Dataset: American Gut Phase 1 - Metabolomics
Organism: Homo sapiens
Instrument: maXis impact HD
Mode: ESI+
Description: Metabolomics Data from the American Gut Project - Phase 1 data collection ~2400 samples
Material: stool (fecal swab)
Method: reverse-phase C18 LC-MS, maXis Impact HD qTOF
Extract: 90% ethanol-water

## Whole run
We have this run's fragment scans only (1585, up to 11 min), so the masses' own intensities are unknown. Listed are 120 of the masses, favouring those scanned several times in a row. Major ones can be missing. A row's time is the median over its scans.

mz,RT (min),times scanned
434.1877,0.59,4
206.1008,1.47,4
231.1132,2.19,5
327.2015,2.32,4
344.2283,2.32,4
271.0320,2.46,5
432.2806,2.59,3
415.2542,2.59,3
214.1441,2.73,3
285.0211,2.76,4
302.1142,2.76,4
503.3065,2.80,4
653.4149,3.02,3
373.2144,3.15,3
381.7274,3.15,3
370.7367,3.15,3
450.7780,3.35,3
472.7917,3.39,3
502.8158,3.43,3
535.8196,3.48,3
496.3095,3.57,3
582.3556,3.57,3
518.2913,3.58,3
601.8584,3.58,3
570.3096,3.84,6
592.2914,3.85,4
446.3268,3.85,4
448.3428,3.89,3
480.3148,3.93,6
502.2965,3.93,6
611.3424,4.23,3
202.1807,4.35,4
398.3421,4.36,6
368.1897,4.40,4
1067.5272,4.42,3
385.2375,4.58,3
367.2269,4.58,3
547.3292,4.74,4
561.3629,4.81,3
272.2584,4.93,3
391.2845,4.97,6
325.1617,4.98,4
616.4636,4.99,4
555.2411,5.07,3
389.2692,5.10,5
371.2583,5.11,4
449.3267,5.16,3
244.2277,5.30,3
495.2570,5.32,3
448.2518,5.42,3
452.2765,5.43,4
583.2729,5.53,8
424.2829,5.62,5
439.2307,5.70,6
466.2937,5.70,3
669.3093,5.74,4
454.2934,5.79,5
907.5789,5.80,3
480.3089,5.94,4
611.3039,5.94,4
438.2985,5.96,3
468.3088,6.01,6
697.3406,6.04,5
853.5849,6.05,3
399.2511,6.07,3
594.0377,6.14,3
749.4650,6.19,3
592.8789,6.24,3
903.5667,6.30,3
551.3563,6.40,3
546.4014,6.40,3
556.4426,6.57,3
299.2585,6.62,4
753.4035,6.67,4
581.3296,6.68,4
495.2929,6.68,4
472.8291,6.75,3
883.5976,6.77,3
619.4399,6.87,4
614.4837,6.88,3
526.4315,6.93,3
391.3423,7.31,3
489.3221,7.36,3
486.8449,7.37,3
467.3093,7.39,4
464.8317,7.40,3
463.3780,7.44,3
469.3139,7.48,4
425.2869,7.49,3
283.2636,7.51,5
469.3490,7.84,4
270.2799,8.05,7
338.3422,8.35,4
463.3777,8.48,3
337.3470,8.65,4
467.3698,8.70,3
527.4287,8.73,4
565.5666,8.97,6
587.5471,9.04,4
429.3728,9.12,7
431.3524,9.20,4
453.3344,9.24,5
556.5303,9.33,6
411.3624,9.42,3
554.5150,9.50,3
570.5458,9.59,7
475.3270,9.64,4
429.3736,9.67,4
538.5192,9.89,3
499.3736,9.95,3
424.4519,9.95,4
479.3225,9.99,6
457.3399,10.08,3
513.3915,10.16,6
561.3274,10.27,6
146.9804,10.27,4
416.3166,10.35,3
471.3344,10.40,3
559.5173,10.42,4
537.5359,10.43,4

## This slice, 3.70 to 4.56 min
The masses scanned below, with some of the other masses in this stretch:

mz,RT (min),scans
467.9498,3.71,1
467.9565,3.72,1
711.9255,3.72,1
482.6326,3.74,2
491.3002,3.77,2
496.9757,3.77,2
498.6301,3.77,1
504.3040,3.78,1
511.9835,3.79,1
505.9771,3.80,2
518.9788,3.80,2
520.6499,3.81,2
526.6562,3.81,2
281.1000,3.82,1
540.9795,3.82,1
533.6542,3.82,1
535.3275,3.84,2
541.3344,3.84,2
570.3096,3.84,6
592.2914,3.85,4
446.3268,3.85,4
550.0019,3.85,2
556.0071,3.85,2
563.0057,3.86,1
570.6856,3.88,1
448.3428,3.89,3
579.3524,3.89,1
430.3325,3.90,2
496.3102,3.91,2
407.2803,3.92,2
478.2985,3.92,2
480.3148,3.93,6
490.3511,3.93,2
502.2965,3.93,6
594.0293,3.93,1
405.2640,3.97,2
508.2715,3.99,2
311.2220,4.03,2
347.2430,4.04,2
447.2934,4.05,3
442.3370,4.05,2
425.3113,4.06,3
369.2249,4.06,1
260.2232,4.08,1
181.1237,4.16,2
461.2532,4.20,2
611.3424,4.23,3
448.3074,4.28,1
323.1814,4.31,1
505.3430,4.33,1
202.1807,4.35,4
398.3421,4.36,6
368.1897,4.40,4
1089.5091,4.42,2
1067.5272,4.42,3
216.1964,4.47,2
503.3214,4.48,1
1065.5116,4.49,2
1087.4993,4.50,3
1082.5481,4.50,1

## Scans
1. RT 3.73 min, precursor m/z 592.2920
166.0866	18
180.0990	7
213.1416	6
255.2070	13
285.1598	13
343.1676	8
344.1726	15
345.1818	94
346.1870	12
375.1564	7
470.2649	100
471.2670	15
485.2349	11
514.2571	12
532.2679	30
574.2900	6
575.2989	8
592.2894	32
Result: C29H47NNaO8S+; most likely C29H47NO8S as [M+Na]+. No structure assigned. Estimated probability 0.84. Likely class: Steroids and steroid derivatives. Another ion of the same compound would help confirm this.
Fragment ions:
166.0866 C9H12NO2+
180.0990 C8H15NNaO2+
343.1676 C19H28NaO2S+
344.1726 C13H30NO7S+
514.2571 C27H41NNaO5S+
532.2679 C27H43NNaO6S+
592.2894 C29H47NNaO8S+ precursor

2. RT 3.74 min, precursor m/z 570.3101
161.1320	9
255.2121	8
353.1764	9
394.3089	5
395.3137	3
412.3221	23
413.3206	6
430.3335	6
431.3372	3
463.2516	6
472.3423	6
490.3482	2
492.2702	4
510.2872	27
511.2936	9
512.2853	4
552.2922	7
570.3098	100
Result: Elutes with scan 1, and together they fit one molecule, C29H47NO8S, as [M+Na]+ there and [M+H]+ here. The ion is then C29H48NO8S+.
Fragment ions:
161.1320 C12H17+
255.2121 C16H31S+
353.1764 C19H29O4S+
394.3089 C27H40NO+
395.3137 C24H43O4+
463.2516 C26H39O5S+
472.3423 C29H46NO4+
492.2702 C27H40O8+•
510.2872 C27H44NO6S+
511.2936 C27H45NO6S+•
570.3098 C29H48NO8S+ precursor

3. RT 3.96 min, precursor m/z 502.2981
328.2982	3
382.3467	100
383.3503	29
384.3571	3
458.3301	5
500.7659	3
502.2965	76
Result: Best ion formula, uncertain: C27H45NNaO4S+. This scan alone may not settle the call.

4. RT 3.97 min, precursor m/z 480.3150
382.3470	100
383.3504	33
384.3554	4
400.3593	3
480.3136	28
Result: C27H46NO4S+; most likely C27H45NO4S as [M+H]+. No structure assigned. Estimated probability 0.79. Likely class: Steroids and steroid derivatives.
Fragment ions:
382.3470 C27H44N+
480.3136 C27H46NO4S+ precursor

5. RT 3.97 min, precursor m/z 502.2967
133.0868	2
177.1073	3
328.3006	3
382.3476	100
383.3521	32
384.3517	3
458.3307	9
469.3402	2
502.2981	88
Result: Comes out with scan 4, and together they fit one molecule, C27H45NO4S, as [M+H]+ there and [M+Na]+ here. That would make the ion C27H45NNaO4S+.

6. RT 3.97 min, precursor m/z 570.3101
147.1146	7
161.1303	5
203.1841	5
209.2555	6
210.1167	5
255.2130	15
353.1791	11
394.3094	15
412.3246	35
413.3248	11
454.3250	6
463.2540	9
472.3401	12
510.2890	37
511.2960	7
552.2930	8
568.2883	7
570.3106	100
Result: This mass peaks at the same time as that of scan 1, and together they fit one molecule, C29H47NO8S, as [M+Na]+ there and [M+H]+ here. So this ion is probably C29H48NO8S+.
Fragment ions:
210.1167 C8H20NO3S+
255.2130 C16H31S+
353.1791 C19H29O4S+
394.3094 C27H40NO+
463.2540 C25H37NO7+•
472.3401 C29H46NO4+
510.2890 C27H44NO6S+
511.2960 C27H45NO6S+•
570.3106 C29H48NO8S+ precursor

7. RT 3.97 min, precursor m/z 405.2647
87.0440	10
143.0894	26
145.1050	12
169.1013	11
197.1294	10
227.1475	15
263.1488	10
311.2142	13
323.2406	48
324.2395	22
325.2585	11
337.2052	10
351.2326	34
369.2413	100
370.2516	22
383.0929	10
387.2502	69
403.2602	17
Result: C24H37O5+; most likely C24H36O5 as [M+H]+. No structure assigned. Estimated probability 0.82. Likely class: Steroids and steroid derivatives.
Fragment ions:
87.0440 C4H7O2+
169.1013 C13H13+
351.2326 C24H31O2+
369.2413 C24H33O3+
370.2516 C24H34O3+•
387.2502 C24H35O4+
Ranked candidates for C24H36O5 [M+H]+:
2beta,3beta-Dihydroxy-6-oxo-5alpha-chol-7-en-24-oic acid, CC(CCC(=O)O)C1CCC2C3=CC(=O)C4CC(O)C(O)CC4(C)C3CCC21C, p=0.06
3alpha,11-Dihydroxy-12-oxo-5beta-chol-9(11)-en-24-oic Acid, CC(CCC(=O)O)C1CCC2C3CCC4CC(O)CCC4(C)C3=C(O)C(=O)C12C, p=0.05
3alpha-Hydroxy-1,7-dioxo-5beta-cholan-24-oic Acid, CC(CCC(=O)O)C1CCC2C3C(=O)CC4CC(O)CC(=O)C4(C)C3CCC12C, p=0.05
other, p=0.84

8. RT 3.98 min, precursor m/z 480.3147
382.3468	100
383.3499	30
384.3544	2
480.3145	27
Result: C27H46NO4S+; most likely C27H45NO4S as [M+H]+. No structure assigned. Estimated probability 0.79. Likely class: Steroids and steroid derivatives.
Fragment ions:
382.3468 C27H44N+
480.3145 C27H46NO4S+ precursor

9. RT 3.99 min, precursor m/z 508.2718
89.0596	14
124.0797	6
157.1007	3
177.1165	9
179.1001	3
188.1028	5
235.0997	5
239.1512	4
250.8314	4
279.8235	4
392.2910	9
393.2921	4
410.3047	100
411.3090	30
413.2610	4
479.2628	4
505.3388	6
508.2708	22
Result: Best ion formula, uncertain: C27H42NO6S+. Estimated probability 0.82. Likely class: Steroids and steroid derivatives.
Fragment ions:
235.0997 C10H19O4S+
410.3047 C27H40NO2+
508.2708 C27H42NO6S+ precursor

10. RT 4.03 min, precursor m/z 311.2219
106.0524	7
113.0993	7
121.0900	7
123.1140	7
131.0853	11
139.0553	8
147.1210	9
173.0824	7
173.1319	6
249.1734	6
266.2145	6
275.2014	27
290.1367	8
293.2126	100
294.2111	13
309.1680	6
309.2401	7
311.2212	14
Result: Best ion formula, uncertain: C18H31O4+.

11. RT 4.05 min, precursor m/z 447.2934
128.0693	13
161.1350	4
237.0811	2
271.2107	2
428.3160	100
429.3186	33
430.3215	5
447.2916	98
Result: Best ion formula, uncertain: C21H44NaO8+. Another ion of the same compound would help confirm this. Much of the strong signal is not assigned to this ion.

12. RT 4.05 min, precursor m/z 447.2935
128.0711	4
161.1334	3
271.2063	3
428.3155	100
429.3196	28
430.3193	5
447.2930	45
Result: Best ion formula, uncertain: C21H44NaO8+. Another ion of the same compound would help confirm this. Much of the strong signal is not assigned to this ion.

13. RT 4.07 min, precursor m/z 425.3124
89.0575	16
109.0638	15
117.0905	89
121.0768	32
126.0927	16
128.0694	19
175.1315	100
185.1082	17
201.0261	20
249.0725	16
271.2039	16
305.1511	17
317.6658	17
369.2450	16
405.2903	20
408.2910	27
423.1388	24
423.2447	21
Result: Best ion formula, uncertain: C21H45O8+. This scan alone may not settle the call. Much of the strong signal is not assigned to this ion.

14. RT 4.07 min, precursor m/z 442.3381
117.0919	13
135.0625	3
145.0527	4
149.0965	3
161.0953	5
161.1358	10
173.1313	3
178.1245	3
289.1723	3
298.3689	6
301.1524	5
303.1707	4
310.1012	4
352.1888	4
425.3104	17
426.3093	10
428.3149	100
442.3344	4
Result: Best ion formula, uncertain: C21H48NO8+. This scan alone may not settle the call. Much of the strong signal is not assigned to this ion.

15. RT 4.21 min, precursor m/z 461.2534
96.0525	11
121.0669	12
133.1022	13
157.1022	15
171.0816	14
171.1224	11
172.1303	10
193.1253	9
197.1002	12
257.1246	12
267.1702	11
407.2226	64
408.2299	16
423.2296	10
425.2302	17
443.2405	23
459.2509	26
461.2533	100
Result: The ion is C26H37O7+.

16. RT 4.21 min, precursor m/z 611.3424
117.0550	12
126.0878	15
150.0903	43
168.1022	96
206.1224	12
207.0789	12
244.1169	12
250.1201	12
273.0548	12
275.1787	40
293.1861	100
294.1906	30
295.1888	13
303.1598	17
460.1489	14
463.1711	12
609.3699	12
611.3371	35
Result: C33H47N4O7+; most likely C33H46N4O7 as [M+H]+. No structure assigned. This scan alone may not settle the call. Estimated probability 0.73.
Fragment ions:
117.0550 C5H9O3+
150.0903 C9H12NO+
168.1022 C9H14NO2+
244.1169 C11H18NO5+
275.1787 C21H23+
293.1861 C16H25N2O3+
611.3371 C33H47N4O7+ precursor

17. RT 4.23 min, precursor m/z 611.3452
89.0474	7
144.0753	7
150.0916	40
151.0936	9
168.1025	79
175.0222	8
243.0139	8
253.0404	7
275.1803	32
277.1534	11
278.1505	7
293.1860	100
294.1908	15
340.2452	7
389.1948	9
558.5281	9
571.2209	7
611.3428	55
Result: C33H47N4O7+; most likely C33H46N4O7 as [M+H]+. No structure assigned. This scan alone may not settle the call. Estimated probability 0.75.
Fragment ions:
150.0916 C9H12NO+
168.1025 C9H14NO2+
275.1803 C21H23+
277.1534 C15H21N2O3+
278.1505 C14H20N3O3+
293.1860 C16H25N2O3+
340.2452 C14H34N3O6+
611.3428 C33H47N4O7+ precursor

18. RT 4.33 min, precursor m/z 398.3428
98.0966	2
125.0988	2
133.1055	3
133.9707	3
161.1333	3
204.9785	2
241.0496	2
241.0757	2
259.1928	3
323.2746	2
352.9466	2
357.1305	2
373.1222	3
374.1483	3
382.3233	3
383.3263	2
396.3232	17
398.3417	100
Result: Best ion formula, uncertain: C27H44NO+.

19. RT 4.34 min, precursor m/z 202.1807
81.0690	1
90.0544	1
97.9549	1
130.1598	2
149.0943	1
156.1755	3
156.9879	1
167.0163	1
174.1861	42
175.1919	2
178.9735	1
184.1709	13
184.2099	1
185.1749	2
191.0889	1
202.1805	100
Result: The ion is C11H24NO2+. This scan alone may not settle the call.

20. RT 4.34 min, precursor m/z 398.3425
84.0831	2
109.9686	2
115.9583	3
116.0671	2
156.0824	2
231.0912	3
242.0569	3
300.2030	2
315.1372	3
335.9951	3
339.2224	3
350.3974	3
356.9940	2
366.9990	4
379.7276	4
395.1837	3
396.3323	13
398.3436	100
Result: The ion is C27H44NO+. This scan alone may not settle the call.

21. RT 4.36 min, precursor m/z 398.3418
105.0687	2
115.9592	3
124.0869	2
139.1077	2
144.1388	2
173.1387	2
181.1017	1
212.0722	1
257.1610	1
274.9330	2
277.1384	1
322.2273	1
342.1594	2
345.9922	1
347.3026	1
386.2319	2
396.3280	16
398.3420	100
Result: Best ion formula, uncertain: C27H44NO+. This scan alone may not settle the call.

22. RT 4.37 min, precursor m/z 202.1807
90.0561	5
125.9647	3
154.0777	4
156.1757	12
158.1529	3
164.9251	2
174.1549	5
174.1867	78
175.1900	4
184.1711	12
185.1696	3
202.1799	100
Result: The ion is C11H24NO2+. This scan alone may not settle the call.

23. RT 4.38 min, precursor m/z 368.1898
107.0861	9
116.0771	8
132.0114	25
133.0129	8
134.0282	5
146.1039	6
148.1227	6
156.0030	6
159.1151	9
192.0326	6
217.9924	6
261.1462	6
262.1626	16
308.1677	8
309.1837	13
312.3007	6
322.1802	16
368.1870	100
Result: Best ion formula, uncertain: C19H30NO4S+. This scan alone may not settle the call.

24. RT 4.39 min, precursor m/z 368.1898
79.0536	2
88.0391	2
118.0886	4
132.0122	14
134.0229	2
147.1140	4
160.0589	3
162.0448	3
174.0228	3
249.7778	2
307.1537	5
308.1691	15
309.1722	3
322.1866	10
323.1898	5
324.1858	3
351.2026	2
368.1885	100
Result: Best ion formula, uncertain: C19H30NO4S+. This scan alone may not settle the call.

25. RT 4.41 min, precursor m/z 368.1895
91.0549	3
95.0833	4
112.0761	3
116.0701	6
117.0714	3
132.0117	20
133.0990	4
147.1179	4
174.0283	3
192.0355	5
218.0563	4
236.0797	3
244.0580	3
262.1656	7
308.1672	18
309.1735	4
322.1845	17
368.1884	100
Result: Best ion formula, uncertain: C19H30NO4S+. This scan alone may not settle the call. Estimated probability 0.87.
Fragment ions:
91.0549 C7H7+
308.1672 C17H26NO2S+
322.1845 C18H28NO2S+
368.1884 C19H30NO4S+ precursor

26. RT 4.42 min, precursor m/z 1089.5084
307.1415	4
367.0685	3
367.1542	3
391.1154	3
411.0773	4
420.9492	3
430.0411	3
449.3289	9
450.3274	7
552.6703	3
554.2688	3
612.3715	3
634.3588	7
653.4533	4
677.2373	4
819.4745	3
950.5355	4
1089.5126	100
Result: The ion is C50H82NaO24+. Another ion of the same compound would help confirm this.

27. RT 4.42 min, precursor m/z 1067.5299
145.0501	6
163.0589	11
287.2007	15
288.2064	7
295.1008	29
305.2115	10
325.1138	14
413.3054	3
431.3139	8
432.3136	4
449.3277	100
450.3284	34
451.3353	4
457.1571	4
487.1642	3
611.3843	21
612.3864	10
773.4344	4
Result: C50H83O24+; most likely C50H82O24 as [M+H]+. No structure assigned. Estimated probability 0.87. Likely class: Steroids and steroid derivatives.
Fragment ions:
145.0501 C6H9O4+
163.0589 C6H11O5+
287.2007 C19H27O2+
295.1008 C11H19O9+
305.2115 C19H29O3+
325.1138 C12H21O10+
431.3139 C27H43O4+
449.3277 C27H45O5+
451.3353 C34H43+
Ranked candidates:
CC1CCC2(OC1)OC1CC3C4CC(O)C5CC(OC6OC(CO)C(OC7OC(CO)C(O)C(OC8OCC(O)C(O)C8O)C7OC7OC(CO)C(O)C(O)C7O)C(O)C6O)C(O)CC5(C)C4CCC3(C)C1C2C as [M+H]+, p=0.06
CC(CCC1(O)OC2CC3C4CC(O)C5CC(OC6OC(CO)C(OC7OC(CO)C(O)C(OC8OCC(O)C(O)C8O)C7O)C(O)C6O)C(O)CC5(C)C4CCC3(C)C2C1C)COC1OC(CO)C(O)C(O)C1O as [M+H-H2O]+, p=0.04
other, p=0.90

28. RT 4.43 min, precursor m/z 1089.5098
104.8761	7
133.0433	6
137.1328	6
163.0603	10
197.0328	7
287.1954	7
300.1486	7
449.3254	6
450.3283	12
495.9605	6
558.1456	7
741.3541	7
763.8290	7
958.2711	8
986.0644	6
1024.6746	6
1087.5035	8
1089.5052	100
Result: Elutes with scan 27, and the two masses fit one molecule, C50H82O24, as [M+H]+ there and [M+Na]+ here. The ion is then C50H82NaO24+.

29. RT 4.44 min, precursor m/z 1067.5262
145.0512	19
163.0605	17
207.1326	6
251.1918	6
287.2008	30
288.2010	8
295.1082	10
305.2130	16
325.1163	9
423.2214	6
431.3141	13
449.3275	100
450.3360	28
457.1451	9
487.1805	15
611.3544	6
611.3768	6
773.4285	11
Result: C50H83O24+; most likely C50H82O24 as [M+H]+. No structure assigned. Estimated probability 0.95. Likely class: Steroids and steroid derivatives.
Fragment ions:
163.0605 C6H11O5+
287.2008 C19H27O2+
423.2214 C19H35O10+
431.3141 C27H43O4+
449.3275 C27H45O5+
457.1451 C31H21O4+
487.1805 C22H31O12+
611.3768 C33H55O10+
773.4285 C39H65O15+
Ranked candidates for C50H82O24 [M+H]+:
CC1CCC2(OC1)OC1CC3C4CC(O)C5CC(OC6OC(CO)C(OC7OC(CO)C(O)C(OC8OCC(O)C(O)C8O)C7OC7OC(CO)C(O)C(O)C7O)C(O)C6O)C(O)CC5(C)C4CCC3(C)C1C2C, p=0.38
CC1CCC2(OC1)OC1CC3C4CC(O)C5CC(OC6OC(CO)C(OC7OC(CO)C(OC8OCC(O)C(O)C8O)C(O)C7OC7OC(CO)C(O)C(O)C7O)C(O)C6O)C(O)CC5(C)C4CCC3(C)C1C2C, p=0.09
CC1CCC2(OC1)OC1CC3C4CC(O)C5CC(OC6OC(CO)C(OC7OC(CO)C(O)C(OC8OCC(O)C(O)C8OC8OC(CO)C(O)C(O)C8O)C7O)C(O)C6O)C(O)CC5(C)C4CCC3(C)C1C2C, p=0.05
CC1CCC2(OC1)OC1C(O)C3C4CCC5CC(OC6OC(CO)C(OC7OC(CO)C(O)C(OC8OCC(O)C(O)C8O)C7OC7OC(CO)C(O)C(O)C7O)C(O)C6O)C(O)CC5(C)C4CCC3(C)C1C2C, p=0.05
CC1CCC2(OC1)OC1CC3C4CC(O)C5CC(OC6OC(CO)C(OC7OC(CO)C(O)C(O)C7OC7OC(CO)C(O)C(OC8OCC(O)C(O)C8O)C7O)C(O)C6O)C(O)CC5(C)C4CCC3(C)C1C2C, p=0.04
other, p=0.39

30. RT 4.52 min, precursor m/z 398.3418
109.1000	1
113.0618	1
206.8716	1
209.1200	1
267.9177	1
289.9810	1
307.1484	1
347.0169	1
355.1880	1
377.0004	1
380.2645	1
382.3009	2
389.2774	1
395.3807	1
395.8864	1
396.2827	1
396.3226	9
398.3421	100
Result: The ion is C27H44NO+. This scan alone may not settle the call.

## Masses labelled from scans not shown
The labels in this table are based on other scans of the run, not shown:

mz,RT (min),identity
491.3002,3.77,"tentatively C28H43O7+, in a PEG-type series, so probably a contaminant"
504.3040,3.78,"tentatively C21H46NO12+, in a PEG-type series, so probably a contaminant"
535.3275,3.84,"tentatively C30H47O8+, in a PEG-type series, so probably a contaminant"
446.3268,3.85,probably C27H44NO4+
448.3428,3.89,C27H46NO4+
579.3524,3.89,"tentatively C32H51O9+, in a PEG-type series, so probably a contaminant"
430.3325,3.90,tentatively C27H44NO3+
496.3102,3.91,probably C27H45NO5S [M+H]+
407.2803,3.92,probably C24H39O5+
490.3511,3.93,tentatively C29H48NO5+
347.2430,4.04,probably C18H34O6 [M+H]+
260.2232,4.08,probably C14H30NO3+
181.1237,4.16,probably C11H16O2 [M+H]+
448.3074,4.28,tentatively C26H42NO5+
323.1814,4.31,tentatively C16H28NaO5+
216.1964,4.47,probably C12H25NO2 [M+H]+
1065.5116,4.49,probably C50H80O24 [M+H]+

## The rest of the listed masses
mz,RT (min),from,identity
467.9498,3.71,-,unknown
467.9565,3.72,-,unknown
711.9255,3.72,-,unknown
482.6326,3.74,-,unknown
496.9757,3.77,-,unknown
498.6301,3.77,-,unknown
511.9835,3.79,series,"probably a PEG-type polymer or detergent, one of a series 44.026 Da apart in neutral mass"
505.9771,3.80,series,"probably a PEG-type polymer or detergent, one of a series 44.026 Da apart in neutral mass"
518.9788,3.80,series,"probably a PEG-type polymer or detergent, one of a series 44.026 Da apart in neutral mass"
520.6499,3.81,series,"probably a PEG-type polymer or detergent, one of a series 44.026 Da apart in neutral mass"
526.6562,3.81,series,"probably a PEG-type polymer or detergent, one of a series 44.026 Da apart in neutral mass"
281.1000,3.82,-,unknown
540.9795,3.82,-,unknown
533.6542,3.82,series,"probably a PEG-type polymer or detergent, one of a series 44.026 Da apart in neutral mass"
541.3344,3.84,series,"probably a PEG-type polymer or detergent, one of a series 44.026 Da apart in neutral mass"
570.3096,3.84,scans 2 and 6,probably C29H47NO8S [M+H]+
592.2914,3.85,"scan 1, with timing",probably [M+Na]+ of the molecule that gives 570.3096 (C29H47NO8S)
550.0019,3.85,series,"probably a PEG-type polymer or detergent, one of a series 44.026 Da apart in neutral mass"
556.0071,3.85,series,"probably a PEG-type polymer or detergent, one of a series 44.026 Da apart in neutral mass"
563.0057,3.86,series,"probably a PEG-type polymer or detergent, one of a series 44.026 Da apart in neutral mass"
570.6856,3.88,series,"probably a PEG-type polymer or detergent, one of a series 44.026 Da apart in neutral mass"
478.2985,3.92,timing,probably [M+H-H2O]+ of the molecule that gives 496.3102 (C27H45NO5S)
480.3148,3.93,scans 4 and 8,probably C27H45NO4S [M+H]+
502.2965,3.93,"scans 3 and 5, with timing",probably [M+Na]+ of the molecule that gives 480.3148 (C27H45NO4S)
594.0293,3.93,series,"probably a PEG-type polymer or detergent, one of a series 44.026 Da apart in neutral mass"
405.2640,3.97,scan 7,probably C24H36O5 [M+H]+
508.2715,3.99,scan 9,tentatively C27H42NO6S+
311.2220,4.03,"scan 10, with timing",probably [M+H-2H2O]+ of the molecule that gives 347.2430 (C18H34O6)
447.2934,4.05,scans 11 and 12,tentatively C21H44NaO8+ (the spectrum may be mixed)
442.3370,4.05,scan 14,tentatively C21H48NO8+ (the spectrum may be mixed)
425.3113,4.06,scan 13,tentatively C21H45O8+ (the spectrum may be mixed)
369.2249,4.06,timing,probably [M+Na]+ of the molecule that gives 347.2430 (C18H34O6)
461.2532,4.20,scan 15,probably C26H37O7+
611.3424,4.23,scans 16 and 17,probably C33H46N4O7 [M+H]+
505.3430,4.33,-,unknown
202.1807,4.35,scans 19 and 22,probably C11H24NO2+
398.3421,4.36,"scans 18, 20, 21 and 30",tentatively C27H44NO+
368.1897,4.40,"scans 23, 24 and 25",tentatively C19H30NO4S+
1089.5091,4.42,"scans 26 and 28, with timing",probably [M+Na]+ of the molecule that gives 1067.5272 (C50H82O24)
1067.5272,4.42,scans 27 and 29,probably C50H82O24 [M+H]+
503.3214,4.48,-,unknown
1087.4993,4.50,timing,probably [M+Na]+ of the molecule that gives 1065.5116 (C50H80O24)
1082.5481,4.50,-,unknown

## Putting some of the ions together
- At 3.84 min, 2 masses probably come from one molecule, C29H47NO8S: 570.3096 [M+H]+ and 592.2914 [M+Na]+.
- At 3.91 min, 2 masses probably come from one molecule, C27H45NO5S: 496.3102 [M+H]+ and 478.2985 [M+H-H2O]+.
- At 3.93 min, 2 masses probably come from one molecule, C27H45NO4S: 480.3148 [M+H]+ and 502.2965 [M+Na]+.
- At 4.04 min, 3 masses probably come from one molecule, C18H34O6: 347.2430 [M+H]+, 369.2249 [M+Na]+ and 311.2220 [M+H-2H2O]+.
- At 4.42 min, 2 masses probably come from one molecule, C50H82O24: 1067.5272 [M+H]+ and 1089.5091 [M+Na]+.
- At 4.49 min, 2 masses probably come from one molecule, C50H80O24: 1065.5116 [M+H]+ and 1087.4993 [M+Na]+.